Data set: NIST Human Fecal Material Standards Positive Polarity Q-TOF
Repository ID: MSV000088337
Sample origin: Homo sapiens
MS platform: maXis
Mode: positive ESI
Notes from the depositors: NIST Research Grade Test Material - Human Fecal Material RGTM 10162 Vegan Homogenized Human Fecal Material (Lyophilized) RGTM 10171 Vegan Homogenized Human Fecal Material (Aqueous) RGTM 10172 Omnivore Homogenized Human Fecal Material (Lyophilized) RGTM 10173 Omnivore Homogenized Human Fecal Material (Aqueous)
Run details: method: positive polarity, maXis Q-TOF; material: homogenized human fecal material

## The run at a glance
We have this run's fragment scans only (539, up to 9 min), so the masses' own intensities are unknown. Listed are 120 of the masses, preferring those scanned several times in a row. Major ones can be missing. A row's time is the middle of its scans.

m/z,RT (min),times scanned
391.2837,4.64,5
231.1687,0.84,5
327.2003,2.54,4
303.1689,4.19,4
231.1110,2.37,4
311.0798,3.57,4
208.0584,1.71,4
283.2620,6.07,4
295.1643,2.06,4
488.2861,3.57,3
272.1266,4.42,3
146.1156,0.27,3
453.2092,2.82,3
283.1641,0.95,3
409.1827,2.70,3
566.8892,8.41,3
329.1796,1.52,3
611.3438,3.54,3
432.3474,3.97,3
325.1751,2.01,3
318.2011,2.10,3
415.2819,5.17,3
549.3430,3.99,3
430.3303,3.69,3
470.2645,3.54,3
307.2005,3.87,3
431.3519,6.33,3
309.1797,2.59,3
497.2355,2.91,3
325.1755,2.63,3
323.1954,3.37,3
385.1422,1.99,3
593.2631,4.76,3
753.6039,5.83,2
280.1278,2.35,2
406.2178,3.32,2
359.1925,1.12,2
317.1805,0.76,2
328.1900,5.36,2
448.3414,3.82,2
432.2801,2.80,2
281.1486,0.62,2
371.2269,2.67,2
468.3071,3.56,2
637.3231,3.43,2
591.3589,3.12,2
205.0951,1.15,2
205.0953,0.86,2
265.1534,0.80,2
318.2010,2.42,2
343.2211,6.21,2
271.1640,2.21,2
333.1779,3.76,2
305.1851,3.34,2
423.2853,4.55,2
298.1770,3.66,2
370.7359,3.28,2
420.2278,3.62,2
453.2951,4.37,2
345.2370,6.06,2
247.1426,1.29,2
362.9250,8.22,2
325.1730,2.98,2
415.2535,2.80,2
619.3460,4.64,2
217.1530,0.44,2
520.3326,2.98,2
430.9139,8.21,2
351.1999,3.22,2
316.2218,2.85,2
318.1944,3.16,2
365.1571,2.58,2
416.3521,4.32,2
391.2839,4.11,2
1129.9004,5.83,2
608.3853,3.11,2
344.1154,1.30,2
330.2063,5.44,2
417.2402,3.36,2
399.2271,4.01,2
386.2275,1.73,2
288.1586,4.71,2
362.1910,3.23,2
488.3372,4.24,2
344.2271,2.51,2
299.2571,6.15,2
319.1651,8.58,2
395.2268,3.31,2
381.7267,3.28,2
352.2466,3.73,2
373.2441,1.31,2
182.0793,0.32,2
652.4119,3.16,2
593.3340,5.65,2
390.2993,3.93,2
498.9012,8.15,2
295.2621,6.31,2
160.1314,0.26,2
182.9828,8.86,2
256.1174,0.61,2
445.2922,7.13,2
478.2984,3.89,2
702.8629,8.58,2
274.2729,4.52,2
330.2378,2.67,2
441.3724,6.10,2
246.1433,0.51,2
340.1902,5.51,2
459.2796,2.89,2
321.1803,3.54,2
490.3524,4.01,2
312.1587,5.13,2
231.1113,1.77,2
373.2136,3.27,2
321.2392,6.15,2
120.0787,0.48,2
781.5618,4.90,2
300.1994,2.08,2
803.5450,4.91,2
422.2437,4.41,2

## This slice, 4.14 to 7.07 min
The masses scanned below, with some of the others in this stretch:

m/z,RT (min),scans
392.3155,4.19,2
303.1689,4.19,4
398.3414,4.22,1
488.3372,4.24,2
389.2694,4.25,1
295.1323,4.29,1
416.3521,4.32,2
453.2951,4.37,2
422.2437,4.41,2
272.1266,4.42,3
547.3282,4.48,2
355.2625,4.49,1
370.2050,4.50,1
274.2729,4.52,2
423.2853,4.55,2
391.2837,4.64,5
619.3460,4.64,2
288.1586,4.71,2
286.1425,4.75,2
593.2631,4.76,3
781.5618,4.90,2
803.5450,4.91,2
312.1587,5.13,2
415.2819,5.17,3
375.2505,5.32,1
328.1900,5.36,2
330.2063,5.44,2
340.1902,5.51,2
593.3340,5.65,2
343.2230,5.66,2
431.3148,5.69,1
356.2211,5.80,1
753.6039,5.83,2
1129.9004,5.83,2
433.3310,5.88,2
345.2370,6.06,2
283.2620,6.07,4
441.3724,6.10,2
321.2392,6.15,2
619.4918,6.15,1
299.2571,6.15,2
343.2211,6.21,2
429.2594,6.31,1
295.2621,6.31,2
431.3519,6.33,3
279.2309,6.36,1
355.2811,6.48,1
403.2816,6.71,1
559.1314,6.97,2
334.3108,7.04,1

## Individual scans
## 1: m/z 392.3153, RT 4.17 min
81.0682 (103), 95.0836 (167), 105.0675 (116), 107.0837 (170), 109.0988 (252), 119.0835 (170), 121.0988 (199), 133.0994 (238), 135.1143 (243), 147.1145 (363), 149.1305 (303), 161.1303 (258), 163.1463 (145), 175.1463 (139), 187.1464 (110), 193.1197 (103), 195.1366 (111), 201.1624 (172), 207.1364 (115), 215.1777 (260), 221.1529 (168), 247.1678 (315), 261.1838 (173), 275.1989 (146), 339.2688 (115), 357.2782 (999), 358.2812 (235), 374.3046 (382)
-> C24H42NO3+; most likely C24H41NO3 as [M+H]+. No structure assigned. Class: Steroids and steroid derivatives. This scan alone may not settle the call.
Possible structures for C24H41NO3 [M+H]+ (probability):
0.11 CC(CCC(=O)O)C1CCC2C3C(O)CC4CC(N)CCC4(C)C3CCC12C
0.07 CC(CCC(=O)O)C1CCC2C3CCC4CC(N)CCC4(C)C3CC(O)C12C
0.82 none of these
Peaks:
81.0682 = C6H9+
95.0836 = C7H11+
105.0675 = C8H9+
107.0837 = C8H11+
109.0988 = C8H13+
119.0835 = C9H11+
121.0988 = C9H13+
133.0994 = C10H13+
135.1143 = C10H15+
147.1145 = C11H15+
149.1305 = C11H17+
161.1303 = C12H17+
163.1463 = C12H19+
175.1463 = C13H19+
187.1464 = C14H19+
193.1197 = C12H17O2+ (loss of C12H25NO)
195.1366 = C12H19O2+ (loss of C12H23NO)
201.1624 = C15H21+ (loss of C9H21NO3)
207.1364 = C13H19O2+ (loss of C11H23NO)
215.1777 = C16H23+ (loss of C8H19NO3)
221.1529 = C14H21O2+ (loss of C10H21NO)
247.1678 = C16H23O2+ (loss of C8H19NO)
261.1838 = C17H25O2+ (loss of C7H17NO)
275.1989 = C18H27O2+ (loss of C6H15NO)
357.2782 = C24H37O2+ (loss of H2O + NH3)
374.3046 = C24H40NO2+ (loss of H2O)

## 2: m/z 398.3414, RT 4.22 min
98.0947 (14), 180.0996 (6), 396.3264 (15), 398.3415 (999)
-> Ion formula C27H44NO+; adduct and structure open. This scan alone may not settle the call.

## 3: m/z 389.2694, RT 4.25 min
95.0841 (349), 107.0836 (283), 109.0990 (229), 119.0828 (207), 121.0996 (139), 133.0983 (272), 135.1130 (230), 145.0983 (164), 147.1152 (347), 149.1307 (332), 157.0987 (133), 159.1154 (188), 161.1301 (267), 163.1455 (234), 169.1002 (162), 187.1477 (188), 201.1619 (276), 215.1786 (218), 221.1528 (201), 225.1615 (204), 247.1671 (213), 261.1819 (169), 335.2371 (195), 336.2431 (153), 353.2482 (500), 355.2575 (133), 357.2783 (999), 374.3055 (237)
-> Ion formula C24H37O4+; adduct and structure open. Class: Steroids and steroid derivatives.
Peaks:
95.0841 = C7H11+
107.0836 = C8H11+
109.0990 = C8H13+
119.0828 = C9H11+
121.0996 = C9H13+
133.0983 = C10H13+
145.0983 = C11H13+
147.1152 = C11H15+
149.1307 = C11H17+
157.0987 = C12H13+
159.1154 = C12H15+
161.1301 = C12H17+
163.1455 = C12H19+
169.1002 = C13H13+
187.1477 = C14H19+
201.1619 = C15H21+ (loss of C9H16O4)
215.1786 = C16H23+ (loss of C8H14O4)
221.1528 = C14H21O2+ (loss of C10H16O2)
225.1615 = C17H21+ (loss of C7H16O4)
247.1671 = C16H23O2+ (loss of C8H14O2)
261.1819 = C17H25O2+ (loss of C7H12O2)
335.2371 = C24H31O+ (loss of 3 H2O)

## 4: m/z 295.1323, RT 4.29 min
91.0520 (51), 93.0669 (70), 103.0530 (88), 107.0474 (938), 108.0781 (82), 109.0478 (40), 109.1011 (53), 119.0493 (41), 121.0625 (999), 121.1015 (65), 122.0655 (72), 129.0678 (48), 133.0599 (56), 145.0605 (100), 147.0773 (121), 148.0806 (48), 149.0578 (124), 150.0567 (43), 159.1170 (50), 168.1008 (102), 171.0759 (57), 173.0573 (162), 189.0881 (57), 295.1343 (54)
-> C19H19O3+; most likely C19H18O3 as [M+H]+. No structure assigned.
Peaks:
91.0520 = C7H7+
103.0530 = C8H7+ (loss of C11H12O3)
107.0474 = C7H7O+ (loss of C12H12O2)
109.1011 = C8H13+ (loss of C11H6O3)
119.0493 = C8H7O+ (loss of C11H12O2)
121.0625 = C8H9O+ (loss of C11H10O2)
121.1015 = C9H13+ (loss of C10H6O3)
129.0678 = C10H9+ (loss of C9H10O3)
149.0578 = C9H9O2+ (loss of C10H10O)
173.0573 = C11H9O2+ (loss of C8H10O)
189.0881 = C12H13O2+ (loss of C7H6O)

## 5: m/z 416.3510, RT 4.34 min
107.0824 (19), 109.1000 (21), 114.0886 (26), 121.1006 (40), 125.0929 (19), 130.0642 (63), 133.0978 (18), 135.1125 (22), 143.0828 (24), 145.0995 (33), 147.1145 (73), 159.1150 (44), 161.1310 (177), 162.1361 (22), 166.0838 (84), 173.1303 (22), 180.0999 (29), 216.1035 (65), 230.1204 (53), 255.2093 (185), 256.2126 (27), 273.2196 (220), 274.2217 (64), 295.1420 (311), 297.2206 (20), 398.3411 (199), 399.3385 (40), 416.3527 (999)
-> Ion formula C27H46NO2+; adduct and structure open. Class: Steroids and steroid derivatives.
Peaks:
109.1000 = C8H13+
121.1006 = C9H13+
130.0642 = C9H8N+
143.0828 = C11H11+
145.0995 = C11H13+
147.1145 = C11H15+
159.1150 = C12H15+
161.1310 = C12H17+
166.0838 = C9H12NO2+
173.1303 = C13H17+
180.0999 = C10H14NO2+
255.2093 = C19H27+ (loss of C8H19NO2)
273.2196 = C19H29O+ (loss of C8H17NO)
398.3411 = C27H44NO+ (loss of H2O)
416.3527 = C27H46NO2+ (precursor)

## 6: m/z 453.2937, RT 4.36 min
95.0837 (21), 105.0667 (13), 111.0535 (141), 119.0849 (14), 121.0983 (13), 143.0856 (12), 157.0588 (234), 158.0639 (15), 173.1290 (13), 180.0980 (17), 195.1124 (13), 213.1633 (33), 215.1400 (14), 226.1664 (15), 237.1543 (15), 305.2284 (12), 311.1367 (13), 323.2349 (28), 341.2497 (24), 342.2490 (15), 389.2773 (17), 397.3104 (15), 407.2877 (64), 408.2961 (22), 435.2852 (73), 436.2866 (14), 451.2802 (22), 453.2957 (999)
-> Precursor loses CH2O2 to 407.2877. Low-mass fragments fit 119.0849 C9H11+.

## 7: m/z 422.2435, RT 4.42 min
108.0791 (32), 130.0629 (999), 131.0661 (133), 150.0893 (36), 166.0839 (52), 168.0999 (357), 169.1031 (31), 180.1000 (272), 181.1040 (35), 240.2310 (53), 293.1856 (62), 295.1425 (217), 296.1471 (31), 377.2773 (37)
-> C25H32N3O3+; most likely C25H31N3O3 as [M+H]+. No structure assigned.
Peaks:
130.0629 = C9H8N+
166.0839 = C9H12NO2+
168.0999 = C9H14NO2+
180.1000 = C10H14NO2+

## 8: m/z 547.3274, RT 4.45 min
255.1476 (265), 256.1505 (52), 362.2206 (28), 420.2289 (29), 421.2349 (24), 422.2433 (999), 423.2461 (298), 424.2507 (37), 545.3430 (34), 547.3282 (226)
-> C32H43N4O4+; most likely C32H42N4O4 as [M+H]+. No structure assigned. Class: Tetrapyrroles and derivatives.
Peaks:
255.1476 = C16H19N2O+
547.3282 = C32H43N4O4+ (precursor)

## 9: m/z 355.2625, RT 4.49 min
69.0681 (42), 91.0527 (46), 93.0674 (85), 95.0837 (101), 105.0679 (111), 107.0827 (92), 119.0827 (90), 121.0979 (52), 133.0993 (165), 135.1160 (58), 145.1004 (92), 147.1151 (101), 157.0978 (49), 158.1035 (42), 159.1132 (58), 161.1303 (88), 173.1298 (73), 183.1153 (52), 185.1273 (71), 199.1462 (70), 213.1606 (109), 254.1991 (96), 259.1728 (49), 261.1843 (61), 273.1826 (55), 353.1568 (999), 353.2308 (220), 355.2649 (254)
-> C24H35O2+; most likely C24H38O4 as [M+H-2H2O]+. No structure assigned. Some main peaks are unassigned, so the spectrum may be mixed.

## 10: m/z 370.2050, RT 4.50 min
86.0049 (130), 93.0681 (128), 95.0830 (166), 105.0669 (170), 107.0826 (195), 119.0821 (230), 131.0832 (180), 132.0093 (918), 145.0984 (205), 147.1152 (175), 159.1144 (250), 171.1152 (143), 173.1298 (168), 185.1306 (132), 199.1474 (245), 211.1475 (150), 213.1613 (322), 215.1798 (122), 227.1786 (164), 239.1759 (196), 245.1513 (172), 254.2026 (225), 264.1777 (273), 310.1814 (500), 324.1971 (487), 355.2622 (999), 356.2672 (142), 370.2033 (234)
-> Tentative composition C19H32NO4S+. This scan alone may not settle the call.
Peaks:
86.0049 = C3H4NS+
93.0681 = C7H9+
95.0830 = C7H11+
131.0832 = C10H11+
132.0093 = C4H6NO2S+
145.0984 = C11H13+
147.1152 = C11H15+
159.1144 = C12H15+
171.1152 = C13H15+
173.1298 = C13H17+ (loss of C6H15NO4S)
185.1306 = C14H17+
199.1474 = C15H19+
213.1613 = C16H21+
215.1798 = C13H27S+ (loss of C6H5NO4)
239.1759 = C18H23+
245.1513 = C16H21O2+
264.1777 = C16H26NS+ (loss of C3H6O4)
310.1814 = C17H28NO2S+ (loss of C2H4O2)
324.1971 = C18H30NO2S+ (loss of CH2O2)
370.2033 = C19H32NO4S+ (precursor)

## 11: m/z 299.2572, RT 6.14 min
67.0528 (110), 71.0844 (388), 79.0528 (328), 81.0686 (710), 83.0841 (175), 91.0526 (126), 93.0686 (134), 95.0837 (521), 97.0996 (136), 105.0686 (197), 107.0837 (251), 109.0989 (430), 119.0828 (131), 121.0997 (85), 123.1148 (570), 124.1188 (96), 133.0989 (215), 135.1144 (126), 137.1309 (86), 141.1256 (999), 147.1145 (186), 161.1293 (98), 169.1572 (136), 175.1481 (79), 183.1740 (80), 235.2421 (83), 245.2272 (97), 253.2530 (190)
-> [M+H]+ of C18H34O3; best candidate, uncertain: 10-Oxooctadecanoic acid, CCCCCCCCC(=O)CCCCCCCCC(=O)O.
Possible structures for C18H34O3 [M+H]+ (probability):
0.65 10-Oxooctadecanoic acid, CCCCCCCCC(=O)CCCCCCCCC(=O)O
0.35 none of these
Peaks:
67.0528 = C5H7+
71.0844 = C5H11+
79.0528 = C6H7+
81.0686 = C6H9+
83.0841 = C6H11+
91.0526 = C7H7+
93.0686 = C7H9+
95.0837 = C7H11+
97.0996 = C7H13+
105.0686 = C8H9+
107.0837 = C8H11+
109.0989 = C8H13+ (loss of C10H22O3)
119.0828 = C9H11+
121.0997 = C9H13+
123.1148 = C9H15+ (loss of C9H20O3)
133.0989 = C10H13+
135.1144 = C10H15+
137.1309 = C10H17+ (loss of C8H18O3)
141.1256 = C9H17O+ (loss of C9H18O2)
147.1145 = C11H15+
161.1293 = C12H17+
169.1572 = C11H21O+ (loss of C7H14O2)
183.1740 = C12H23O+ (loss of C6H12O2)
235.2421 = C17H31+ (loss of CH2O2 + H2O)

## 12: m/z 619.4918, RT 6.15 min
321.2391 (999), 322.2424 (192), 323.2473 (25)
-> Elutes with scan 11, and together they fit one molecule, C18H34O3, as [M+H]+ there and [2M+Na]+ here. So this ion is probably C36H68NaO6+.

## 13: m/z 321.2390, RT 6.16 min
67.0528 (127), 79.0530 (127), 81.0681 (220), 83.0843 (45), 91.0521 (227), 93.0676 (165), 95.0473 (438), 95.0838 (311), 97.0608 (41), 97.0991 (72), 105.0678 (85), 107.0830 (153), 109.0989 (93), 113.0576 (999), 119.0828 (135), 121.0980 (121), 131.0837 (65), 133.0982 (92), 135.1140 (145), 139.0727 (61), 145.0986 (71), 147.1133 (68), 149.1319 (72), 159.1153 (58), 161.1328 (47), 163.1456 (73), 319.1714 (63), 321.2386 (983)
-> Comes out with scan 11, and together they fit one molecule, C18H34O3, as [M+H]+ there and [M+Na]+ here. [M+Na]+ of C18H34O3; best candidate, uncertain: 10-Oxooctadecanoic acid, CCCCCCCCC(=O)CCCCCCCCC(=O)O. Class: Fatty Acyls. This ion alone may not settle the call.
Peaks:
79.0530 = C6H7+
83.0843 = C6H11+
97.0608 = C4H10NaO+
97.0991 = C7H13+
131.0837 = C10H11+
149.1319 = C11H17+
159.1153 = C12H15+
321.2386 = C18H34NaO3+ (precursor)

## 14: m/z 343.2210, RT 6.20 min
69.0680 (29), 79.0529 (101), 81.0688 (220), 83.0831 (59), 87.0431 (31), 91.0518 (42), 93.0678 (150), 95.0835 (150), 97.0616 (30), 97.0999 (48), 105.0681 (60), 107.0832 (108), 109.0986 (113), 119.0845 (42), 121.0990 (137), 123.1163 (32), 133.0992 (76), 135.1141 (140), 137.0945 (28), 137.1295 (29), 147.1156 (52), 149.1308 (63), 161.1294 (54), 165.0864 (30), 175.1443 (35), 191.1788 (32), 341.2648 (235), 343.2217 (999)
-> Comes out with scan 11, and the two masses fit one molecule, C18H34O3, as [M+H]+ there and [M+2Na-H]+ here. Going by this scan only: Tentative composition C20H32NaO3+. This ion alone may not settle the call.
Peaks:
69.0680 = C5H9+
79.0529 = C6H7+
81.0688 = C6H9+
83.0831 = C6H11+
87.0431 = C4H7O2+
97.0616 = C4H10NaO+
97.0999 = C7H13+
119.0845 = C9H11+
123.1163 = C9H15+
133.0992 = C10H13+
137.0945 = C9H13O+
147.1156 = C11H15+ (loss of C9H17NaO3)
149.1308 = C11H17+ (loss of C9H15NaO3)
165.0864 = C8H14NaO2+ (loss of C12H18O)
191.1788 = C14H23+ (loss of C6H9NaO3)
343.2217 = C20H32NaO3+ (precursor)

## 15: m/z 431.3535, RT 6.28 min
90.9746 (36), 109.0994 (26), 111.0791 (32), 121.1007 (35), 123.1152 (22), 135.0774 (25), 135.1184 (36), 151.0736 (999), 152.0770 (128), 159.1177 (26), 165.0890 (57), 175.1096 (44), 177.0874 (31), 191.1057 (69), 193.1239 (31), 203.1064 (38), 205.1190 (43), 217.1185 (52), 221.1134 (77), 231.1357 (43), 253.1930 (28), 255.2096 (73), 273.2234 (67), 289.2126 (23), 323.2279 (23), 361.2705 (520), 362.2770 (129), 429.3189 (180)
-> Tentative composition C28H47O3+.
Possible structures for C28H46O3 [M+H]+ (probability):
0.08 Cc1c(O)cc2c(c1C)OC(C)(CCCC(C)CCCC(C)CCCC(C)C)CC2=O
0.07 Cc1c(O)cc2c(c1C)OC(C)(CCCC(C)CCCC(C)CCC1OC1(C)C)CC2 (in silico)
0.85 none of these
Peaks:
151.0736 = C9H11O2+
165.0890 = C10H13O2+
175.1096 = C12H15O+
191.1057 = C12H15O2+
205.1190 = C13H17O2+
217.1185 = C14H17O2+
221.1134 = C13H17O3+
231.1357 = C15H19O2+
255.2096 = C19H27+ (loss of C9H20O3)
361.2705 = C23H37O3+ (loss of C5H10)

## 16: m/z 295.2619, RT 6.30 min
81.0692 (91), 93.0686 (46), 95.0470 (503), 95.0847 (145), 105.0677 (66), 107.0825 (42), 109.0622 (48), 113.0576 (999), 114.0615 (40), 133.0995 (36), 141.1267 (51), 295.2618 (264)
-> C19H35O2+; most likely C19H34O2 as [M+H]+. No structure assigned.
Peaks:
81.0692 = C6H9+
93.0686 = C7H9+
95.0470 = C6H7O+
95.0847 = C7H11+
105.0677 = C8H9+
109.0622 = C7H9O+ (loss of C12H26O)
113.0576 = C6H9O2+ (loss of C13H26)
141.1267 = C9H17O+ (loss of C10H18O)
295.2618 = C19H35O2+ (precursor)

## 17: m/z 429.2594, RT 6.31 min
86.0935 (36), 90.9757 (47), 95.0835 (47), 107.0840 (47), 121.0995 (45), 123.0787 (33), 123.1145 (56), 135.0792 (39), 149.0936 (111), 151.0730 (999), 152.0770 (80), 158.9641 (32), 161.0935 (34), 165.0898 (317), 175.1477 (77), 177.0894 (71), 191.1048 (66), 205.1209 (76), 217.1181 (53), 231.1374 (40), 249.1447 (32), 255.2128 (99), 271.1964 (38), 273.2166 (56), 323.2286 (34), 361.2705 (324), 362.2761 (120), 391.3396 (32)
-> Formula candidates: C24H38NaO5+ 0.10.

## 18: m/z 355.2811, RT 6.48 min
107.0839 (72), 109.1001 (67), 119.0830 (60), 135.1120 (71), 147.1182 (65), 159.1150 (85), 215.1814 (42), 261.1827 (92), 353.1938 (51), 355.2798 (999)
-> Tentative composition C21H39O4+. This scan alone may not settle the call.

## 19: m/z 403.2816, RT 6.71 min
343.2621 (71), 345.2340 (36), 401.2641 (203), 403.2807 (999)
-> Tentative composition C23H40NaO4+. This scan alone may not settle the call.

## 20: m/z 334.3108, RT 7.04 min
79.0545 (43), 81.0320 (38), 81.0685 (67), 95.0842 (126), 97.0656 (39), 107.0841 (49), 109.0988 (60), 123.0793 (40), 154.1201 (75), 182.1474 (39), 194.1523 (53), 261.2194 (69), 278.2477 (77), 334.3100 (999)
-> Tentative composition C22H40NO+.
Peaks:
79.0545 = C6H7+
81.0320 = C5H5O+
81.0685 = C6H9+
95.0842 = C7H11+
107.0841 = C8H11+
109.0988 = C8H13+
123.0793 = C8H11O+
154.1201 = C9H16NO+ (loss of C13H24)
194.1523 = C12H20NO+ (loss of C10H20)
261.2194 = C18H29O+ (loss of C4H11N)
278.2477 = C18H32NO+ (loss of C4H8)
334.3100 = C22H40NO+ (precursor)

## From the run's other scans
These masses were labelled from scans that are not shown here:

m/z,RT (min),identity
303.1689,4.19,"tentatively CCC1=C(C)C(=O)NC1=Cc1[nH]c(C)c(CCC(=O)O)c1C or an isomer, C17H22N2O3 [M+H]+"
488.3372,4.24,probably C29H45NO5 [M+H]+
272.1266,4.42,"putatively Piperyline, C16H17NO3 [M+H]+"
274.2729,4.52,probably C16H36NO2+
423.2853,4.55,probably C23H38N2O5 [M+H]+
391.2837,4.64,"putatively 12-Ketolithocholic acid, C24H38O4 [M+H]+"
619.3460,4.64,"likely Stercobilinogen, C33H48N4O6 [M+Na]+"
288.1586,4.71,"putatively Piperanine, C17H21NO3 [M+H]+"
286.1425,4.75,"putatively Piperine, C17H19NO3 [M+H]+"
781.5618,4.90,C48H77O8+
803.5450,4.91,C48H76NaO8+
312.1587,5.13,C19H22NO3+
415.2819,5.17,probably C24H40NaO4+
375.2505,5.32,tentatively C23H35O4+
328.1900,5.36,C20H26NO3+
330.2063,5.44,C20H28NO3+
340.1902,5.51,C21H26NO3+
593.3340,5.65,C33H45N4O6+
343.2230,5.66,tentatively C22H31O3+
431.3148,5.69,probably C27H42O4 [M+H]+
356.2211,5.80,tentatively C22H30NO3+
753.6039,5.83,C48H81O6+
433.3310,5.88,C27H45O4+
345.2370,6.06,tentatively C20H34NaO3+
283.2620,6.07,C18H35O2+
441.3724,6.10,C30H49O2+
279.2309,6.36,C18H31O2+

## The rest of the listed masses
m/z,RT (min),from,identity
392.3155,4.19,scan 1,probably C24H41NO3 [M+H]+
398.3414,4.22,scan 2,probably C27H44NO+
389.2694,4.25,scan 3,C24H37O4+
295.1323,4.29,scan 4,probably C19H18O3 [M+H]+
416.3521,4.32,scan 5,C27H46NO2+
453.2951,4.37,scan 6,no label
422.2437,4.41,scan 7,probably C25H31N3O3 [M+H]+
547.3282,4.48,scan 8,probably C32H42N4O4 [M+H]+
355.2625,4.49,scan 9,probably C24H38O4 [M+H-2H2O]+ (the spectrum may be mixed)
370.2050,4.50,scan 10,tentatively C19H32NO4S+
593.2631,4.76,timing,probably [2M+Na]+ of the molecule that gives 286.1425 (putatively Piperine)
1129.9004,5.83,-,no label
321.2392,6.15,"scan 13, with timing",probably [M+Na]+ of the molecule that gives 299.2571 (tentatively 10-Oxooctadecanoic acid)
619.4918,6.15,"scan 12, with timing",probably [2M+Na]+ of the molecule that gives 299.2571 (tentatively 10-Oxooctadecanoic acid)
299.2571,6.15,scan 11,"tentatively 10-Oxooctadecanoic acid, C18H34O3 [M+H]+"
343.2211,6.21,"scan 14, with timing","tentatively C20H32NaO3+, though it may just be [M+2Na-H]+ of the molecule that gives 299.2571 (tentatively 10-Oxooctadecanoic acid)"
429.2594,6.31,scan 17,no label
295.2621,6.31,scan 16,probably C19H34O2 [M+H]+
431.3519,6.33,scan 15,tentatively C28H47O3+
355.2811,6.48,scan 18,tentatively C21H39O4+
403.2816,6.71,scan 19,tentatively C23H40NaO4+
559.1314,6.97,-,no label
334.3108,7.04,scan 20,tentatively C22H40NO+

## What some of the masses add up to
- At 4.75 min, 2 masses probably come from one molecule, putatively Piperine (C17H19NO3): 286.1425 [M+H]+ and 593.2631 [2M+Na]+.
- At 6.15 min, 3 masses probably come from one molecule, tentatively 10-Oxooctadecanoic acid (C18H34O3): 299.2571 [M+H]+, 321.2392 [M+Na]+ and 619.4918 [2M+Na]+.